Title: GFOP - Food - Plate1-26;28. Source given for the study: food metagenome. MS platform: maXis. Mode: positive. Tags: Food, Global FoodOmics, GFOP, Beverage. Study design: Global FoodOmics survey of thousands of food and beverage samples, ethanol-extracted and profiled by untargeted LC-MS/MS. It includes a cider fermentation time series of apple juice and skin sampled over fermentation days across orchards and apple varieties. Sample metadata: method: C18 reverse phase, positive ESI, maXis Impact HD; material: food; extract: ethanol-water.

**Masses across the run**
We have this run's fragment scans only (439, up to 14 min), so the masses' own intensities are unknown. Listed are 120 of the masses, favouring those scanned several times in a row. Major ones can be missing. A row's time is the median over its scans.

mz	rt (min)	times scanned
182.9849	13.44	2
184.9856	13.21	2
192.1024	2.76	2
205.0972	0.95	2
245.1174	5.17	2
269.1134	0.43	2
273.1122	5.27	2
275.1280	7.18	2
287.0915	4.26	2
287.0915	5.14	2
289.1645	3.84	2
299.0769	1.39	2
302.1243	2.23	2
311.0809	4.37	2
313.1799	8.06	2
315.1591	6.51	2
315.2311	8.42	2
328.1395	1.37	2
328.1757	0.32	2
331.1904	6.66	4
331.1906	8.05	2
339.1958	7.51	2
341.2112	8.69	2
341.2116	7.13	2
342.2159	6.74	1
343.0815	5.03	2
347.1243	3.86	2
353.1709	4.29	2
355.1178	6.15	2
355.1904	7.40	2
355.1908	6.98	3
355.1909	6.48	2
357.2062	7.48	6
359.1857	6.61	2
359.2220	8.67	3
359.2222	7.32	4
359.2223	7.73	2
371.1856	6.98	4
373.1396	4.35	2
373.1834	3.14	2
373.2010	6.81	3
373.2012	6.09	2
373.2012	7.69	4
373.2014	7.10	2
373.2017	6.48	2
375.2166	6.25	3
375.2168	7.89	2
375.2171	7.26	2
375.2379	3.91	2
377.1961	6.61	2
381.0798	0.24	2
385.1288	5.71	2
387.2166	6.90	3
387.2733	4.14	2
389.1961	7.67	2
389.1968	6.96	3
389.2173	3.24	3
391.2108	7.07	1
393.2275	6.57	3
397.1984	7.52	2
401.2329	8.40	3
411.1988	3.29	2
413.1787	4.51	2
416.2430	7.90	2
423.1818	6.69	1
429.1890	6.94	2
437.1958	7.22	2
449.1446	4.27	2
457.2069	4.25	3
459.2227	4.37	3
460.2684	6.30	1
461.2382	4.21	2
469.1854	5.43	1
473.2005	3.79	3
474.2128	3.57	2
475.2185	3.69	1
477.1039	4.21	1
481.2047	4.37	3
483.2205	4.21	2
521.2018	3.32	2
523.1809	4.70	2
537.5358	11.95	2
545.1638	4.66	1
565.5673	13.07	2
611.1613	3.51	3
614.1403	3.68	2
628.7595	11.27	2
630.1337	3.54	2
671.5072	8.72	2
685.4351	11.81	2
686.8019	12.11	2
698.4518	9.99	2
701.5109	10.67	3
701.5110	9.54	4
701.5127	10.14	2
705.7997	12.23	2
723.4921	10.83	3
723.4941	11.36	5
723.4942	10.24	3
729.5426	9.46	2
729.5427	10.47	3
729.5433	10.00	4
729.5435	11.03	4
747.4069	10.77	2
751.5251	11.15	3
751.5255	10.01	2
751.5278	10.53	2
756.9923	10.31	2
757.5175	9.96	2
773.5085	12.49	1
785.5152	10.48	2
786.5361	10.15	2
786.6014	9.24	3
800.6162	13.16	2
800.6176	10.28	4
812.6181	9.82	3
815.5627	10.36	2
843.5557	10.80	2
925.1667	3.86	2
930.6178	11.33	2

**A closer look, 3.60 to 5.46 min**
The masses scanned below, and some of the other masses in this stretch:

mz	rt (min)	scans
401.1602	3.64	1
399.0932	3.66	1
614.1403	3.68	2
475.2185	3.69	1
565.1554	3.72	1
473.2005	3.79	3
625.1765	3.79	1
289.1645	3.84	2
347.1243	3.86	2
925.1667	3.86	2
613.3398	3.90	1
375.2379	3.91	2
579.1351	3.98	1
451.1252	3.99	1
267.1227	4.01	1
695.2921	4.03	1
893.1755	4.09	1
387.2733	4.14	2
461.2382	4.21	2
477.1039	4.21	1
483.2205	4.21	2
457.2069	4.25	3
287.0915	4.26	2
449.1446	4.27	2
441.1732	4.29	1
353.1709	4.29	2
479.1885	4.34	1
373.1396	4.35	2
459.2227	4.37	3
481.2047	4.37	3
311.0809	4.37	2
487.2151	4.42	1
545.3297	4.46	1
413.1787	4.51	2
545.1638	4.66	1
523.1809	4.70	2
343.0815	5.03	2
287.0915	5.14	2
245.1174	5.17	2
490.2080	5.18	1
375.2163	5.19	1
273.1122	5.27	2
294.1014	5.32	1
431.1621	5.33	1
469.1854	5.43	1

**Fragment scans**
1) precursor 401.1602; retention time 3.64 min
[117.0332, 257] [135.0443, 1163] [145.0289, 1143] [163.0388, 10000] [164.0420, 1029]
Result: Ion formula probably C22H25O7+. (p = 0.50)

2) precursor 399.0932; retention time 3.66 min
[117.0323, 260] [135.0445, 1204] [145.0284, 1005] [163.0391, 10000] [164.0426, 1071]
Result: Ion C17H19O11+, likely [M+H]+ of C17H18O11; structure open. (p = 0.70).
Possible structures for C17H18O11 [M+H]+ (probability):
O=C(C=Cc1ccc(O)c(O)c1)OC1C(O)C2OC(C(=O)O)(OC2CO)C1O (7%)
O=C(C=Cc1ccc(O)c(O)c1)OC1C(O)C2OC(C(=O)O)(OCC2O)C1O (3%)
none of these (90%)

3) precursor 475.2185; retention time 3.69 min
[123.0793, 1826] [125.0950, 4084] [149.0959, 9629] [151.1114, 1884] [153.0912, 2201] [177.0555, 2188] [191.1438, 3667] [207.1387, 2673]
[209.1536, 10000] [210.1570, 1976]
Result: Ion C22H35O11+, likely [M+H]+ of C22H34O11; structure open. (p = 0.78)

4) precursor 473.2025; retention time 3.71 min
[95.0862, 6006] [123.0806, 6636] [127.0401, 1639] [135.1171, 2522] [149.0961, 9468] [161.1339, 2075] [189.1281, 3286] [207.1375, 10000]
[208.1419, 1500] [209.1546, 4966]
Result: Ion C22H33O11+, likely [M+H]+ of C22H32O11; structure open. (p = 0.89)

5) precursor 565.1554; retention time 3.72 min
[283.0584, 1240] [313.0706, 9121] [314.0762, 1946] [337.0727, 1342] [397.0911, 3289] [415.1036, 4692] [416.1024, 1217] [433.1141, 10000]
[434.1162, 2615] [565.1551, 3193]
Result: Ion C26H29O14+, likely [M+H]+ of C26H28O14; structure open. (p = 0.99). Class: Flavonoids.
Possible structures for C26H28O14 [M+H]+ (probability):
Isovitexin 2''-O-arabinoside, O=c1cc(-c2ccc(O)cc2)oc2cc(O)c(C3OC(CO)C(O)C(O)C3OC3OCC(O)C(O)C3O)c(O)c12 (10%)
O=c1cc(-c2ccc(O)cc2)oc2c(C3OC(CO)C(O)C(O)C3OC3OCC(O)C(O)C3O)c(O)cc(O)c12 (6%)
O=c1cc(-c2ccc(O)cc2)oc2c(C3OC(CO)C(O)C(O)C3OC3OC(CO)C(O)C3O)c(O)cc(O)c12 (4%)
none of these (80%)

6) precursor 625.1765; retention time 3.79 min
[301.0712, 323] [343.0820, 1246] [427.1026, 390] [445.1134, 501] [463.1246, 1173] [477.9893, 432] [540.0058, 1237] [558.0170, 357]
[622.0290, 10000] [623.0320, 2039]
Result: Ion formula C28H33O16+; adduct and structure open. Some main peaks are unassigned, so the spectrum may be mixed.

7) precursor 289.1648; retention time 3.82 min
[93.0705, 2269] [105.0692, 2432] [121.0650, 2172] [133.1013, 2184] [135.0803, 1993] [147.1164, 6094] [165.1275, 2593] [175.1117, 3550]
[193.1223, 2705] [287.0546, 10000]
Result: Ion C14H25O6+, likely [M+H]+ of C14H24O6; structure open. (p = 0.97).
Possible structures for C14H24O6 [M+H]+ (probability):
3,10-dihydroxy-4,9-dimethyldodec-6-enedioic acid, CC(CC=CCC(C)C(O)CC(=O)O)C(O)CC(=O)O (48%)
none of these (52%)

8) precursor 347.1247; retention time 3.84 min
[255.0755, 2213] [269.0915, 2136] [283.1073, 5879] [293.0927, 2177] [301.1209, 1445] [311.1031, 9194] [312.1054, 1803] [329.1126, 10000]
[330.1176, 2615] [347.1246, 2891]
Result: Ion C17H19N2O6+, likely [M+H]+ of C17H18N2O6; structure open. (p = 0.94)

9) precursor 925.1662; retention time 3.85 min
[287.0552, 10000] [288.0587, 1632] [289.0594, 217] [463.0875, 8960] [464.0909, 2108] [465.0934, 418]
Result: Ion formula C42H37O24+; adduct and structure open. (p = 0.98)

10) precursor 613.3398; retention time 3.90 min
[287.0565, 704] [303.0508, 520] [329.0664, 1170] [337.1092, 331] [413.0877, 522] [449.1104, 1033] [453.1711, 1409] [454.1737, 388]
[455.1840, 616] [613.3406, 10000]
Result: Ion formula probably C26H54NaO14+. Another ion of the same compound would help confirm this.

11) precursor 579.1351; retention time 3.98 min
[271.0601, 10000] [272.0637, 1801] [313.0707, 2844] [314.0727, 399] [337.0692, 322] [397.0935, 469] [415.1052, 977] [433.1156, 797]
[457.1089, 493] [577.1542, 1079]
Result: Ion formula probably C26H27O15+. (p = 0.56)

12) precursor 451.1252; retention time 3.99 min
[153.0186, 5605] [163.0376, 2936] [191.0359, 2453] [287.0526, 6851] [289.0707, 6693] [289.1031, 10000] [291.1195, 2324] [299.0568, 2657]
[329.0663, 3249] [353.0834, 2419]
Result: Ion formula probably C21H23O11+.

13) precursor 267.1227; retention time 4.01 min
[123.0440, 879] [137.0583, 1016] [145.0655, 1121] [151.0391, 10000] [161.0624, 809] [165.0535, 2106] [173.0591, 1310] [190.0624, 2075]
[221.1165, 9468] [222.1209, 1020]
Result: Ion C14H19O5+, likely [M+H]+ of C14H18O5; structure open. A better scan would help confirm this. (p = 0.82)

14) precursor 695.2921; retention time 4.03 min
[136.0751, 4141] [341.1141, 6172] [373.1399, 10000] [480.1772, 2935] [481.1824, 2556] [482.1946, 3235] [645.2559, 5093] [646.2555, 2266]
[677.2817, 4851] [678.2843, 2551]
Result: Ion formula probably C35H43N4O11+. (p = 0.85). Class: Tetrapyrroles and derivatives.
Possible structures for C35H42N4O11 [M+H]+ (probability):
COC(=O)C1C(=O)c2c([nH]c(Cc3[nH]c(C(=O)O)c(C)c3CCO)c2C)C1c1[nH]c(CC2NC(=O)C(C(O)CO)=C2C)c(C)c1CCC(=O)O (in silico) (11%)
none of these (89%)

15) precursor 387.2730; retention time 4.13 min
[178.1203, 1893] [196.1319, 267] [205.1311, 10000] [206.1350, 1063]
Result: Ion formula C20H36N4NaO2+; adduct and structure open. (p = 0.98)

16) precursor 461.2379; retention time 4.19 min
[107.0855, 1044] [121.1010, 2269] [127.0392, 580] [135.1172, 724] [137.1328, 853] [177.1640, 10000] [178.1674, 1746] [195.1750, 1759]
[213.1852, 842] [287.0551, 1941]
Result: Ion C22H37O10+, likely [M+H]+ of C22H36O10; structure open. (p = 0.81)

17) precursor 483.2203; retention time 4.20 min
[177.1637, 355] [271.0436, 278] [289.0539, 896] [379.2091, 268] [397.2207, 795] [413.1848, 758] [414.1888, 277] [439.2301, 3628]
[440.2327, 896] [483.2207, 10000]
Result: Elutes with scan 16, and together they fit one molecule, C22H36O10, as [M+H]+ there and [M+Na]+ here. So this ion is probably C22H36NaO10+.

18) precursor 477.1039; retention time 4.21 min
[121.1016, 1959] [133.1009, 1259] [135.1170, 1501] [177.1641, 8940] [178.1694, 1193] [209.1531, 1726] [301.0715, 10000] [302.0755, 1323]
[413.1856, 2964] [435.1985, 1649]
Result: Ion C22H21O12+, likely [M+H]+ of C22H20O12; structure open.

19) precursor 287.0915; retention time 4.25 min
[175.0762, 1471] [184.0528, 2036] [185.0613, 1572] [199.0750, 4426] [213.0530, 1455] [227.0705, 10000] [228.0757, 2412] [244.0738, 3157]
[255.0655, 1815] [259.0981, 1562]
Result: Ion formula C16H15O5+; adduct and structure open. (p = 1.00)

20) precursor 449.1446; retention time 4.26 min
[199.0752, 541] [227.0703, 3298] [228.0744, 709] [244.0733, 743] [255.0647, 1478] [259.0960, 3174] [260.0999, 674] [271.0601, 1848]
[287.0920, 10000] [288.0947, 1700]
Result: Ion formula C22H25O10+; adduct and structure open. (p = 0.99)

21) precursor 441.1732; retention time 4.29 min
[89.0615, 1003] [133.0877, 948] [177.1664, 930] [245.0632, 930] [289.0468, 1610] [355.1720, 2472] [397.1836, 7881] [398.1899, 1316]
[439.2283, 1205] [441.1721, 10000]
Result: Ion C19H30NaO10+, likely [M+Na]+ of C19H30O10; structure open. A better scan would help confirm this. (p = 0.93).
Possible structures for C19H30O10 [M+Na]+ (probability):
CC(C)C1=CC(OC2OC(COC(=O)CC(=O)O)C(O)C(O)C2O)C(C)(O)CC1 (15%)
C=CC(C)(O)CCC=C(C)COC1OC(COC(=O)CC(=O)O)C(O)C(O)C1O (in silico) (4%)
none of these (81%)

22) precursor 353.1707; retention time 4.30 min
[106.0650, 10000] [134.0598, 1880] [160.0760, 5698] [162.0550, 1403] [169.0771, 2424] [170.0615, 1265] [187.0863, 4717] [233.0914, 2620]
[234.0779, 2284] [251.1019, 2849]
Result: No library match. Tentative formulas, best first: C17H25N2O6+, score 0.49. Fragments with one fitting formula: 106.0650 C7H8N+.

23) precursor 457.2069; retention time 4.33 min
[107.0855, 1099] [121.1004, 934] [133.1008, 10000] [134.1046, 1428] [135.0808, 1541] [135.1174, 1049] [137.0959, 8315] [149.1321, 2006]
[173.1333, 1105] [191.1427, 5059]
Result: Ion formula C22H33O10+; adduct and structure open. (p = 0.98) Class: Fatty Acyls.

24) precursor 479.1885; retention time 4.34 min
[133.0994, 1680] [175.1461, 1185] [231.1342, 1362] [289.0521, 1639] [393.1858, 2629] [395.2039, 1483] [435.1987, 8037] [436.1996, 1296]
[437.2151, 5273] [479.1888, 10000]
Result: Ion C22H32NaO10+, likely [M+Na]+ of C22H32O10; structure open. (p = 0.91).
Possible structures for C22H32O10 [M+Na]+ (probability):
CC1=CC(=O)CC(C)(C)C1C=CC(C)OC1OC(COC(=O)CC(=O)O)C(O)C(O)C1O (in silico) (19%)
none of these (81%)

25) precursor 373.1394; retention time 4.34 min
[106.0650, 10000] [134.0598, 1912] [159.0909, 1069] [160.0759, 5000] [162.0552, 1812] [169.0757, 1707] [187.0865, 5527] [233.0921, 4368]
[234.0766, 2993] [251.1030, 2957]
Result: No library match. Tentative formulas, best first: C19H21N2O6+, score 0.70. Top candidate: [M+H]+ of C19H20N2O6. Fragments with one fitting formula: 159.0909 C10H11N2+, 106.0650 C7H8N+.

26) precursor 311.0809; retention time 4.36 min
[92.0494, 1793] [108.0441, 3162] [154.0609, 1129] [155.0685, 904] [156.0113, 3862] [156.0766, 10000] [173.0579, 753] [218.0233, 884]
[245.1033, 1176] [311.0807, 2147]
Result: [M+H]+ of C12H14N4O4S, probably Sulfadimethoxine, COc1cc(NS(=O)(=O)c2ccc(N)cc2)nc(OC)n1. (p = 0.79). Class: Benzene and substituted derivatives.
Possible structures for C12H14N4O4S [M+H]+ (probability):
Sulfadimethoxine, COc1cc(NS(=O)(=O)c2ccc(N)cc2)nc(OC)n1 (79%)
sulphamoprine, COc1cc(OC)nc(NS(=O)(=O)c2ccc(N)cc2)n1 (9%)
Sulfadoxine, COc1ncnc(NS(=O)(=O)c2ccc(N)cc2)c1OC (5%)
none of these (7%)

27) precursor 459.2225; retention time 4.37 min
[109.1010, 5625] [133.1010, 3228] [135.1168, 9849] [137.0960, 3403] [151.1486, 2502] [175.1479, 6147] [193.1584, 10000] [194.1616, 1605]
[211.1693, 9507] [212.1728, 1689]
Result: [M+H]+ of C22H34O10; a weak lead is CC1=CC(=O)CC(C)(C)C1CCC(C)OC1OC(COC(=O)CC(=O)O)C(O)C(O)C1O or something close to it. (p = 0.68) Class: Fatty Acyls.

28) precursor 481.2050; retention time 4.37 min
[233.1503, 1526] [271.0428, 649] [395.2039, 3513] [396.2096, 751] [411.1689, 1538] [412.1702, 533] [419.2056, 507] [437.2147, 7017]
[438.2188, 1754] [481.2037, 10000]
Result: Comes out with scan 27, and the two masses fit one molecule, C22H34O10, as [M+H]+ there and [M+Na]+ here. So this ion is probably C22H34NaO10+.

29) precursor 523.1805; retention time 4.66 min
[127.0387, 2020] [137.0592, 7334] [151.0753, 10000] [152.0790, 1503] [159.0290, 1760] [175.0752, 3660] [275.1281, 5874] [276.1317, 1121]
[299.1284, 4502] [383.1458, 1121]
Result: Ion C25H31O12+, likely [M+H]+ of C25H30O12; structure open. (p = 0.97)

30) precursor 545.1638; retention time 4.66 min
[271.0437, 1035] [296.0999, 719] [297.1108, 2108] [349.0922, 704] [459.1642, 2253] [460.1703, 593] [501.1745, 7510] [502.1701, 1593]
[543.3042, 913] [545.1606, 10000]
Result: Elutes with scan 29, and together they fit one molecule, C25H30O12, as [M+H]+ there and [M+Na]+ here. The ion is then C25H30NaO12+.

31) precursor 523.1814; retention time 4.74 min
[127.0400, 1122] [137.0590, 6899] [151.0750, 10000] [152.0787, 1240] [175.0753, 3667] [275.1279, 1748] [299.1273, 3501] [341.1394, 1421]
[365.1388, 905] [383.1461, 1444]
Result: Ion C25H31O12+, likely [M+H]+ of C25H30O12; structure open. (p = 0.97)

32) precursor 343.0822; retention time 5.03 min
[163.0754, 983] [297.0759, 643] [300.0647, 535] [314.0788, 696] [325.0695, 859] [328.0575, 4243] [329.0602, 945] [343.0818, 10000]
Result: Ion C18H15O7+, likely [M+H]+ of C18H14O7; structure open. (p = 0.74)

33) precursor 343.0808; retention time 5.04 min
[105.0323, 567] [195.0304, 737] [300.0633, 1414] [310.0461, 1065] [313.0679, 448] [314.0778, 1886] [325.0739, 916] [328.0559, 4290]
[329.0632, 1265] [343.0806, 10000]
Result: Ion formula C18H15O7+; adduct and structure open. A better scan would help confirm this.

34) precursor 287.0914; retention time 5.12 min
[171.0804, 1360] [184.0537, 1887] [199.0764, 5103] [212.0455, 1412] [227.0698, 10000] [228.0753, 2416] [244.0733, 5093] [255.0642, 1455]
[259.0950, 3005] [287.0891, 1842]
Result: Ion formula C16H15O5+; adduct and structure open. (p = 1.00)

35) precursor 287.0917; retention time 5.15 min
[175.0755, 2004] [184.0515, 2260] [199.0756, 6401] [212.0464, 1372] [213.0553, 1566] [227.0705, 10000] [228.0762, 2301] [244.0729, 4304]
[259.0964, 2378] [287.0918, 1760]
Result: Ion formula C16H15O5+; adduct and structure open. (p = 1.00)

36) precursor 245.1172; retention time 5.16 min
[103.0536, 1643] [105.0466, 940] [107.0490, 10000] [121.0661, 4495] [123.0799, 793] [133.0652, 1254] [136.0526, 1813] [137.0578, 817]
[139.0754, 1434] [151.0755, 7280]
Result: [M+H]+ of C15H16O3; probably Batatasin IV, COc1cc(O)cc(CCc2ccccc2O)c1 or a near isomer. (p = 0.82). Class: Stilbenes.
Possible structures for C15H16O3 [M+H]+ (probability):
Batatasin IV, COc1cc(O)cc(CCc2ccccc2O)c1 (40%)
COc1cc(O)cc(CCc2ccc(O)cc2)c1 (23%)
batatasin III, COc1cc(O)cc(CCc2cccc(O)c2)c1 (9%)
none of these (28%)

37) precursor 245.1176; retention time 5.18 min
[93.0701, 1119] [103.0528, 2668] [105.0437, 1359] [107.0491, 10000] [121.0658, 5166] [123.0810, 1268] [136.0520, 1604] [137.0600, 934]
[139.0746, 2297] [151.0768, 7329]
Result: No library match. No confident formula. Fragments with one fitting formula: 137.0600 C8H9O2+, 123.0810 C8H11O+, 107.0491 C7H7O+, 93.0701 C7H9+.

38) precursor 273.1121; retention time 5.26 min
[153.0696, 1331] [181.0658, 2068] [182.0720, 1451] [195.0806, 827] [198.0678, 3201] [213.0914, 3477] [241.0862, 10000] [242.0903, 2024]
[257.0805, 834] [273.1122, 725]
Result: Ion C16H17O4+, likely [M+H]+ of C16H16O4; structure open. (p = 0.77) Class: Phenanthrenes and derivatives.

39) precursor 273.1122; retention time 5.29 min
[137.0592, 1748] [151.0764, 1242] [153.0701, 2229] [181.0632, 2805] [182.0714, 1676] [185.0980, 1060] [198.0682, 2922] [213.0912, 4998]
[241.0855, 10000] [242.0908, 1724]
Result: Ion C16H17O4+, likely [M+H]+ of C16H16O4; structure open. A better scan would help confirm this. (p = 0.91).
Possible structures for C16H16O4 [M+H]+ (probability):
COc1ccc(C=Cc2ccc(OC)c(O)c2)cc1O (9%)
3,3'-dimethoxystilbene-4,4'-diol, COc1cc(C=Cc2ccc(O)c(OC)c2)ccc1O (7%)
none of these (84%)

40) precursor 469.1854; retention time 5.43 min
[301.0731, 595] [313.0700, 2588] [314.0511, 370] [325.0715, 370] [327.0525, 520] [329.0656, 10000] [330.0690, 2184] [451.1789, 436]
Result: Ion formula probably C26H29O8+. (p = 0.82) Class: Flavonoids.

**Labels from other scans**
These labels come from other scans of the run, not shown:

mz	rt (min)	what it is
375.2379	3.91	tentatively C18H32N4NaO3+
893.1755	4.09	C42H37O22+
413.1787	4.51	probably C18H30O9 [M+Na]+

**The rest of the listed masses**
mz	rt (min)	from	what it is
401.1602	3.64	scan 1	tentatively C22H25O7+
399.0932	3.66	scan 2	probably C17H18O11 [M+H]+
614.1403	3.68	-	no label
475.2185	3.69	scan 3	probably C22H34O11 [M+H]+
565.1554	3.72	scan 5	probably C26H28O14 [M+H]+
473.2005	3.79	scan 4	probably C22H32O11 [M+H]+
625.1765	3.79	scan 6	probably C28H33O16+ (the spectrum may be mixed)
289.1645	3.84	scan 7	probably C14H24O6 [M+H]+
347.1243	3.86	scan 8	probably C17H18N2O6 [M+H]+
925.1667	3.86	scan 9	C42H37O24+
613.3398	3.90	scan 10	tentatively C26H54NaO14+
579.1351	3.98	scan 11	tentatively C26H27O15+
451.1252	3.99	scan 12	tentatively C21H23O11+
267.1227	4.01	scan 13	probably C14H18O5 [M+H]+
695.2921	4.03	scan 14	tentatively C35H43N4O11+
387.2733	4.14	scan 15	C20H36N4NaO2+
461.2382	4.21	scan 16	probably C22H36O10 [M+H]+
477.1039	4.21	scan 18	probably C22H20O12 [M+H]+
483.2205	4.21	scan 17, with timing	probably [M+Na]+ of the molecule that gives 461.2382 (C22H36O10)
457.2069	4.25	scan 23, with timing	probably [M+H]+ of the molecule that gives 479.1885 (C22H32O10)
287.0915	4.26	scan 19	C16H15O5+
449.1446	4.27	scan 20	C22H25O10+
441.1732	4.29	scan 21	probably C19H30O10 [M+Na]+
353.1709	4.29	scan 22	no label
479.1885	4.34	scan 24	probably C22H32O10 [M+Na]+
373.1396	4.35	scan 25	no label
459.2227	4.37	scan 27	tentatively CC1=CC(=O)CC(C)(C)C1CCC(C)OC1OC(COC(=O)CC(=O)O)C(O)C(O)C1O or an isomer, C22H34O10 [M+H]+
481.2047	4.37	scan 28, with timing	probably [M+Na]+ of the molecule that gives 459.2227 (C22H34O10)
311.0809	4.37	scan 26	likely Sulfadimethoxine, C12H14N4O4S [M+H]+, often an added standard
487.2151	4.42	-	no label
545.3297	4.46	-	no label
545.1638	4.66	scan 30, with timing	probably [M+Na]+ of the molecule that gives 523.1809 (C25H30O12)
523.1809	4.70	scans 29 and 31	probably C25H30O12 [M+H]+
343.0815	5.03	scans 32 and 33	probably C18H14O7 [M+H]+
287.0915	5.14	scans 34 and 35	C16H15O5+
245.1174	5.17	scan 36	likely Batatasin IV or an isomer, C15H16O3 [M+H]+
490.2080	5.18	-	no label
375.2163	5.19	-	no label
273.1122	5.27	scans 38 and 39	probably C16H16O4 [M+H]+
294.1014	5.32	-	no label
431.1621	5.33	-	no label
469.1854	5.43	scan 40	tentatively C26H29O8+

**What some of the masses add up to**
- At 4.21 min, 2 masses probably come from one molecule, C22H36O10: 461.2382 [M+H]+ and 483.2205 [M+Na]+.
- At 4.34 min, 2 masses probably come from one molecule, C22H32O10: 479.1885 [M+Na]+ and 457.2069 [M+H]+.
- At 4.37 min, 2 masses probably come from one molecule, tentatively CC1=CC(=O)CC(C)(C)C1CCC(C)OC1OC(COC(=O)CC(=O)O)C(O)C(O)C1O or an isomer (C22H34O10): 459.2227 [M+H]+ and 481.2047 [M+Na]+.
- At 4.70 min, 2 masses probably come from one molecule, C25H30O12: 523.1809 [M+H]+ and 545.1638 [M+Na]+.